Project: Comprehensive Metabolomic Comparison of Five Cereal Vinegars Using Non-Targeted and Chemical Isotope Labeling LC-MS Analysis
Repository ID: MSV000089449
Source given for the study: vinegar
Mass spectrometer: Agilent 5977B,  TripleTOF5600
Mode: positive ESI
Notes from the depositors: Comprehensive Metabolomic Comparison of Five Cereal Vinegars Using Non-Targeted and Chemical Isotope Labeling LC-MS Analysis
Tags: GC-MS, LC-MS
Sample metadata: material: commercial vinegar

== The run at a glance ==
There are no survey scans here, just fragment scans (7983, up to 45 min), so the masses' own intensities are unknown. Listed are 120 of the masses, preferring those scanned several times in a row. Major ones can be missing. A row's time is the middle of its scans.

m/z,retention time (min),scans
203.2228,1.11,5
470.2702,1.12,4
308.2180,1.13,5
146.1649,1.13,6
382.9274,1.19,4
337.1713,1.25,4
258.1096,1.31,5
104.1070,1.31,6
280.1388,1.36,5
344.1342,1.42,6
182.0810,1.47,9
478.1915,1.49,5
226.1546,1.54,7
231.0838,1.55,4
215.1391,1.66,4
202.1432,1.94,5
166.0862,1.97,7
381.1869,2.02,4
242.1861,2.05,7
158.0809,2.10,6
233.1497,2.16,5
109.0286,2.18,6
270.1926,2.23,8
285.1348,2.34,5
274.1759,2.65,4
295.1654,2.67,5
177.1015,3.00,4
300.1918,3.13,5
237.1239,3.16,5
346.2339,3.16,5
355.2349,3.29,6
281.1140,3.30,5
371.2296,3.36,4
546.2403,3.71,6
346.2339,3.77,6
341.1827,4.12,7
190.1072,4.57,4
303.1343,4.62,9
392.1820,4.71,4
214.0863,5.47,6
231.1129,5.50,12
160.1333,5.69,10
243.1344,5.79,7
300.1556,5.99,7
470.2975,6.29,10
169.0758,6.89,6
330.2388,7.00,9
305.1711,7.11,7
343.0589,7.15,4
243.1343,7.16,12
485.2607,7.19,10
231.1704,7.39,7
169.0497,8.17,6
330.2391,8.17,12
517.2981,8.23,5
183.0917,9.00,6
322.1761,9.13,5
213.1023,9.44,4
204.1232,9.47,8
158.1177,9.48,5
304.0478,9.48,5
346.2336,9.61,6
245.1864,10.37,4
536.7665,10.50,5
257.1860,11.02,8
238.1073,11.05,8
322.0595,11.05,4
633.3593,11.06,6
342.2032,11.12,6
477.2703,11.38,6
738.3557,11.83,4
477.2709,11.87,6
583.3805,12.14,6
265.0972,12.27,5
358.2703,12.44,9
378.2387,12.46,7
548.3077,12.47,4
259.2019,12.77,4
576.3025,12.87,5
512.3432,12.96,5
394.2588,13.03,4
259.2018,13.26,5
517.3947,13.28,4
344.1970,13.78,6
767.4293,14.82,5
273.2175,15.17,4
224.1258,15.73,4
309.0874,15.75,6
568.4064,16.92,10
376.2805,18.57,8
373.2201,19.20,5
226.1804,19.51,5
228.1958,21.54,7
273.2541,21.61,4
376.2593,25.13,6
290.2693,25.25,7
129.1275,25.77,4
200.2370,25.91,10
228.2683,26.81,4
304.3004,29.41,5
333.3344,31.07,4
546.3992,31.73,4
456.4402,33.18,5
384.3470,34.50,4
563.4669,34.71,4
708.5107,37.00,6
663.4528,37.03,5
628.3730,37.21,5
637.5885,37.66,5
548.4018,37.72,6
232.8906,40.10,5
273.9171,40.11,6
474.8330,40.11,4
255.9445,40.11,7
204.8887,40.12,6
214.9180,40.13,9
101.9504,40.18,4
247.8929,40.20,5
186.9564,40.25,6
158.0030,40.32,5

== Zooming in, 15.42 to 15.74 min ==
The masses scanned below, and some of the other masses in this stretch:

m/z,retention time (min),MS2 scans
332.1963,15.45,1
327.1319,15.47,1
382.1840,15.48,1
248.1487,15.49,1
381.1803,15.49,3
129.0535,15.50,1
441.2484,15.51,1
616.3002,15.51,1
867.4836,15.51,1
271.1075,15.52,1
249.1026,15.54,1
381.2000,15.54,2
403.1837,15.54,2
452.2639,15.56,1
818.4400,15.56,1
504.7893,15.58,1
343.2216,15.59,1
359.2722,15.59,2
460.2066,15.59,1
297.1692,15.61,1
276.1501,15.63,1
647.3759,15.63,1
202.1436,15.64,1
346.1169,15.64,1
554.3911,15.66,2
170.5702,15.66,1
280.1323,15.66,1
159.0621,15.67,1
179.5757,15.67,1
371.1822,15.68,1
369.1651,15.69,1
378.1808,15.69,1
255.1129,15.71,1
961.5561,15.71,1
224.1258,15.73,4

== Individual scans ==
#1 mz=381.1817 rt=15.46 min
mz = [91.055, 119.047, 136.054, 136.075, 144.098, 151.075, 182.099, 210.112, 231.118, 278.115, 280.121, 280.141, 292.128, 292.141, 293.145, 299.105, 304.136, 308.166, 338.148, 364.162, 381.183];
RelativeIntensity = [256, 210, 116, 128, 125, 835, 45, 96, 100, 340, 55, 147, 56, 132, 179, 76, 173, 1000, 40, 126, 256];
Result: Tentatively CCCOc1ccc(C2NC(C(=O)O)Cc3c2[nH]c2ccccc32)cc1OC or a related isomer (C22H24N2O4, [M+H]+).
Candidates for C22H24N2O4 [M+H]+, with the chance of each: CCCOc1ccc(C2NC(C(=O)O)Cc3c2[nH]c2ccccc32)cc1OC, p=0.05; CCOc1ccc(C2NC(C(=O)O)Cc3c2[nH]c2ccccc32)c(OCC)c1, p=0.05; COc1cc(C2NC(C(=O)O)Cc3c2[nH]c2ccccc32)ccc1OC(C)C, p=0.04; CCOc1ccc(C2NC(C(=O)O)Cc3c2[nH]c2ccccc32)cc1OCC, p=0.04; not listed, p=0.82
Peak formulas, by exact mass: 91.055 C7H7+; 151.075 C9H11O2+; 210.112 C11H16NO3+; 231.118 C18H15+; 280.141 C14H20N2O4+•; 292.141 C15H20N2O4+•; 299.105 C16H15N2O4+; 308.166 C20H22NO2+; 381.183 C22H25N2O4+ (precursor)

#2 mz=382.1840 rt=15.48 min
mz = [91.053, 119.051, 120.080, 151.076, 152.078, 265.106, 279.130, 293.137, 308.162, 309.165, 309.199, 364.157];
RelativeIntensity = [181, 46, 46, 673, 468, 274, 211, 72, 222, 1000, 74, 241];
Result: The ion is C22H25N2O4+. What was isolated is the M+1 isotope of that ion.

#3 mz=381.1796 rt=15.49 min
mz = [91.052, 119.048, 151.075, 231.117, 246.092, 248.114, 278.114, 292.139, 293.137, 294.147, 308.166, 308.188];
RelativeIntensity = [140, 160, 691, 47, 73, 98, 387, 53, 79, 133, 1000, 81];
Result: Tentatively CCCOc1ccc(C2NC(C(=O)O)Cc3c2[nH]c2ccccc32)cc1OC or a related isomer (C22H24N2O4, [M+H]+).
Candidates for C22H24N2O4 [M+H]+, with the chance of each: CCCOc1ccc(C2NC(C(=O)O)Cc3c2[nH]c2ccccc32)cc1OC, p=0.05; CCOc1ccc(C2NC(C(=O)O)Cc3c2[nH]c2ccccc32)c(OCC)c1, p=0.05; COc1cc(C2NC(C(=O)O)Cc3c2[nH]c2ccccc32)ccc1OC(C)C, p=0.04; CCOc1ccc(C2NC(C(=O)O)Cc3c2[nH]c2ccccc32)cc1OCC, p=0.04; not listed, p=0.82
Peak formulas, by exact mass: 151.075 C9H11O2+; 231.117 C18H15+; 246.092 C17H12NO+; 294.147 C19H20NO2+; 308.166 C20H22NO2+

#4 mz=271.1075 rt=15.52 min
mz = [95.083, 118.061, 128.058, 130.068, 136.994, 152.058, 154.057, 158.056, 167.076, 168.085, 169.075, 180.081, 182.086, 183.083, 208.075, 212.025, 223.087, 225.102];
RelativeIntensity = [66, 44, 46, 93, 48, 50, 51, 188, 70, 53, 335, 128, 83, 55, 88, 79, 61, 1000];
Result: Losses from the precursor: CH2O2 to 225.102. Candidate ion formulas, none certain: C15H15N2O3+, score 0.97. If right, neutral C15H14N2O3, [M+H]+. Assuming C15H15N2O3+: fragments: 225.102 C14H13N2O+, 223.087 C14H11N2O+, 208.075 C14H10NO+, 180.081 C13H10N+.

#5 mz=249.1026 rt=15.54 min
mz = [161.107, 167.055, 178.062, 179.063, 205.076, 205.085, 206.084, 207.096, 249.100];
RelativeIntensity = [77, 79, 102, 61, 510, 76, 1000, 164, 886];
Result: Candidate ion formulas, none certain: C16H13N2O+, score 0.85. If right, neutral C16H12N2O, [M+H]+.

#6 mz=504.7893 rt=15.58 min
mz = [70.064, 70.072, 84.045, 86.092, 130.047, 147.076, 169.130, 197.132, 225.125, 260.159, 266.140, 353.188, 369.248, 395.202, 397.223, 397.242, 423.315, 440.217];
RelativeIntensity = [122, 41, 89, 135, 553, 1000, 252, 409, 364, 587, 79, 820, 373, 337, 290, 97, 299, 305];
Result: Low-mass fragments fit 147.076 C5H11N2O3+, 84.045 C4H6NO+.

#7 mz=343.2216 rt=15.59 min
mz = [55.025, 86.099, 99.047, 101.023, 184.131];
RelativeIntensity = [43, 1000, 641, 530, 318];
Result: Best ion formula, uncertain: C17H31N2O5+. A better scan would help confirm this. Some main peaks are unassigned, so the spectrum may be mixed.

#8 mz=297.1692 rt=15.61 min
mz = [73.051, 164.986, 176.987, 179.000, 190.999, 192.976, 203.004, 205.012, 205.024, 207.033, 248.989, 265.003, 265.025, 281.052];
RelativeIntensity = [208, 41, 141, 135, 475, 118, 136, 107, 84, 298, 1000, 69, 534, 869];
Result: Reads as siloxane background ion.

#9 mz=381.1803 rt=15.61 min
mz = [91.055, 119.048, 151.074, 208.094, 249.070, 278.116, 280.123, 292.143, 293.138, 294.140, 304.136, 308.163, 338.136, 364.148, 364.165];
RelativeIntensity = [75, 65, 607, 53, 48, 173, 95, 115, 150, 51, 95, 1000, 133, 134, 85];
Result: Tentatively CCCOc1ccc(C2NC(C(=O)O)Cc3c2[nH]c2ccccc32)cc1OC or a related isomer (C22H24N2O4, [M+H]+). A better scan would help confirm this.
Candidates for C22H24N2O4 [M+H]+, with the chance of each: CCCOc1ccc(C2NC(C(=O)O)Cc3c2[nH]c2ccccc32)cc1OC, p=0.04; CCOc1ccc(C2NC(C(=O)O)Cc3c2[nH]c2ccccc32)c(OCC)c1, p=0.04; COc1cc(C2NC(C(=O)O)Cc3c2[nH]c2ccccc32)ccc1OC(C)C, p=0.03; CCOc1ccc(C2NC(C(=O)O)Cc3c2[nH]c2ccccc32)cc1OCC, p=0.03; not listed, p=0.86
Peak formulas, by exact mass: 91.055 C7H7+; 119.048 C8H7O+; 278.116 C18H16NO2+; 292.143 C15H20N2O4+•; 304.136 C20H18NO2+; 308.163 C20H22NO2+

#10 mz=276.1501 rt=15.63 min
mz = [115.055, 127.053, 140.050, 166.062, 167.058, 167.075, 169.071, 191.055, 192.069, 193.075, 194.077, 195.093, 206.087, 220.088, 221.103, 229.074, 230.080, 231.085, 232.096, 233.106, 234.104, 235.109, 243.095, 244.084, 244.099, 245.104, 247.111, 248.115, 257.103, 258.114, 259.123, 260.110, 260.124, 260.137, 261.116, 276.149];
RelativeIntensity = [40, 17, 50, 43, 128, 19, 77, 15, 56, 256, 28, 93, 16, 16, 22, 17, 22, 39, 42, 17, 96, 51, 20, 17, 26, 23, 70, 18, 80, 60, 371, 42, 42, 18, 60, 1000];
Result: Likely formula C18H17N3 ([M+H]+, ion C18H18N3+). A better scan would help confirm this.
Peak formulas, by exact mass: 115.055 C9H7+; 140.050 C10H6N+; 192.069 C13H8N2+•; 193.075 C13H9N2+; 195.093 C13H11N2+; 220.088 C14H10N3+; 233.106 C16H13N2+; 234.104 C15H12N3+; 235.109 C15H13N3+•; 247.111 C16H13N3+•; 258.114 C18H14N2+•; 259.123 C18H15N2+; 276.149 C18H18N3+ (precursor)

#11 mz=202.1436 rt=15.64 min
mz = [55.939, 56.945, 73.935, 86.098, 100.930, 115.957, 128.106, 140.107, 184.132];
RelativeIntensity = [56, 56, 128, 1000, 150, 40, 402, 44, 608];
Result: Likely formula C10H19NO3 ([M+H]+, ion C10H20NO3+).
Peak formulas, by exact mass: 86.098 C5H12N+; 128.106 C7H14NO+; 140.107 C8H14NO+; 184.132 C10H18NO2+

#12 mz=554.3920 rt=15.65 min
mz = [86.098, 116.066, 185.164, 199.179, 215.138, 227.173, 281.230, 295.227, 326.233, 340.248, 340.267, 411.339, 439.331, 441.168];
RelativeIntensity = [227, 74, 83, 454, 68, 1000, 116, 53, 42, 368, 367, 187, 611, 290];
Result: Best ion formula, uncertain: C28H52N5O6+. A better scan would help confirm this.
Peak formulas, by exact mass: 185.164 C10H21N2O+; 295.227 C18H31O3+; 326.233 C18H32NO4+; 340.248 C19H34NO4+; 411.339 C27H43N2O+

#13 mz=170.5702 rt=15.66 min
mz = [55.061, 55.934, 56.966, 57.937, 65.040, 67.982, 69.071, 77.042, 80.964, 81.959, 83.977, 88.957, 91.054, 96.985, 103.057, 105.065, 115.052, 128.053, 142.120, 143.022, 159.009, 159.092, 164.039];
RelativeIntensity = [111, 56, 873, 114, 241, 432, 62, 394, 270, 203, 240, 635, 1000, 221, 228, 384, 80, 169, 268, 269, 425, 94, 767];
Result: Unknown.

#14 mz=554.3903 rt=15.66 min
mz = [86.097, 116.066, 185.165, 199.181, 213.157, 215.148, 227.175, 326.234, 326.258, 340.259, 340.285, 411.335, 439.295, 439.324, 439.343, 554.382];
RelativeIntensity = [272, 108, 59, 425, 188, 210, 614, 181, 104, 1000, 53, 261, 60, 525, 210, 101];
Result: Best ion formula, uncertain: C28H52N5O6+.
Peak formulas, by exact mass: 86.097 C5H12N+; 185.165 C10H21N2O+; 199.181 C11H23N2O+; 227.175 C12H23N2O2+; 326.234 C18H32NO4+; 340.285 C20H38NO3+

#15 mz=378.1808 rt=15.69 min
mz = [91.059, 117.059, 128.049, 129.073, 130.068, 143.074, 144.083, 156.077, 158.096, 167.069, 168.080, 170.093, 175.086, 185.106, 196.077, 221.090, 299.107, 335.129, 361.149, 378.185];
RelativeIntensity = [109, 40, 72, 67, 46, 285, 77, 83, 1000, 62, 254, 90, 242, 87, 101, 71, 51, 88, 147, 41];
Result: Likely formula C22H23N3O3 ([M+H]+, ion C22H24N3O3+).
Candidates for C22H23N3O3 [M+H]+, with the chance of each: CC1NC(C(=O)NC(Cc2ccccc2)C(=O)O)Cc2c1[nH]c1ccccc21 (in silico), p=0.18; not listed, p=0.82
Peak formulas, by exact mass: 128.049 C9H6N+; 143.074 C10H9N+•; 156.077 C6H10N3O2+; 158.096 C11H12N+; 168.080 C12H10N+; 170.093 C7H12N3O2+; 175.086 C10H11N2O+; 185.106 C12H13N2+; 196.077 C13H10NO+; 299.107 C21H15O2+; 378.185 C22H24N3O3+ (precursor)

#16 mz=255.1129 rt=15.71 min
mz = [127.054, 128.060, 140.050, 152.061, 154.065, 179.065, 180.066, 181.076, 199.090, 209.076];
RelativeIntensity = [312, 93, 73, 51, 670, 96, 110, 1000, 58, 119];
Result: Likely formula C15H14N2O2 ([M+H]+, ion C15H15N2O2+).
Candidates for C15H14N2O2 [M+H]+, with the chance of each: ethyl 2-(9H-pyrido[3,4-b]indol-1-yl)acetate, CCOC(=O)Cc1nccc2c1[nH]c1ccccc12, p=0.06; CCOC(=O)c1cc2c([nH]c3ccccc32)c(C)n1, p=0.05; Oxopropaline G, Cc1cnc(C(=O)CCO)c2[nH]c3ccccc3c12, p=0.05; not listed, p=0.84
Peak formulas, by exact mass: 127.054 C10H7+; 140.050 C10H6N+; 154.065 C11H8N+; 181.076 C12H9N2+

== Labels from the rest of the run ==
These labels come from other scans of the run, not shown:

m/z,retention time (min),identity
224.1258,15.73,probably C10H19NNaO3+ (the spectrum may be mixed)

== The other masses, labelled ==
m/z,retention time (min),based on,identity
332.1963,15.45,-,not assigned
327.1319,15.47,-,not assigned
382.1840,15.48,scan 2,perhaps an isotope peak of C22H25N2O4+
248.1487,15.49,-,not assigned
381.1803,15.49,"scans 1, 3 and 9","tentatively CCCOc1ccc(C2NC(C(=O)O)Cc3c2[nH]c2ccccc32)cc1OC or an isomer, C22H24N2O4 [M+H]+"
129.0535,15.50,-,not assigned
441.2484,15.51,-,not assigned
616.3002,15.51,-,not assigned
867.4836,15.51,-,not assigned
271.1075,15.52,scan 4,not assigned
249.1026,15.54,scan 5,not assigned
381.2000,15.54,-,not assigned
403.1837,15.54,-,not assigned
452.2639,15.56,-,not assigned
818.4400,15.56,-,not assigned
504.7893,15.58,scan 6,not assigned
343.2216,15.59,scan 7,tentatively C17H31N2O5+ (the spectrum may be mixed)
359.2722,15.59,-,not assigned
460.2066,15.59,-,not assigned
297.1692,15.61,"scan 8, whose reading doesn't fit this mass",not assigned
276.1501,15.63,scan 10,probably C18H17N3 [M+H]+
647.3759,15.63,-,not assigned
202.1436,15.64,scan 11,probably C10H19NO3 [M+H]+
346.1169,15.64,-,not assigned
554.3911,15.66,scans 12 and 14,tentatively C28H52N5O6+
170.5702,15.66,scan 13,not assigned
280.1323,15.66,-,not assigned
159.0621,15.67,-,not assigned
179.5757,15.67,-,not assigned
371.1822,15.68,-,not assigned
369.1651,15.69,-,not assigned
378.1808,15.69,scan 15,probably C22H23N3O3 [M+H]+
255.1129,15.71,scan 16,probably C15H14N2O2 [M+H]+
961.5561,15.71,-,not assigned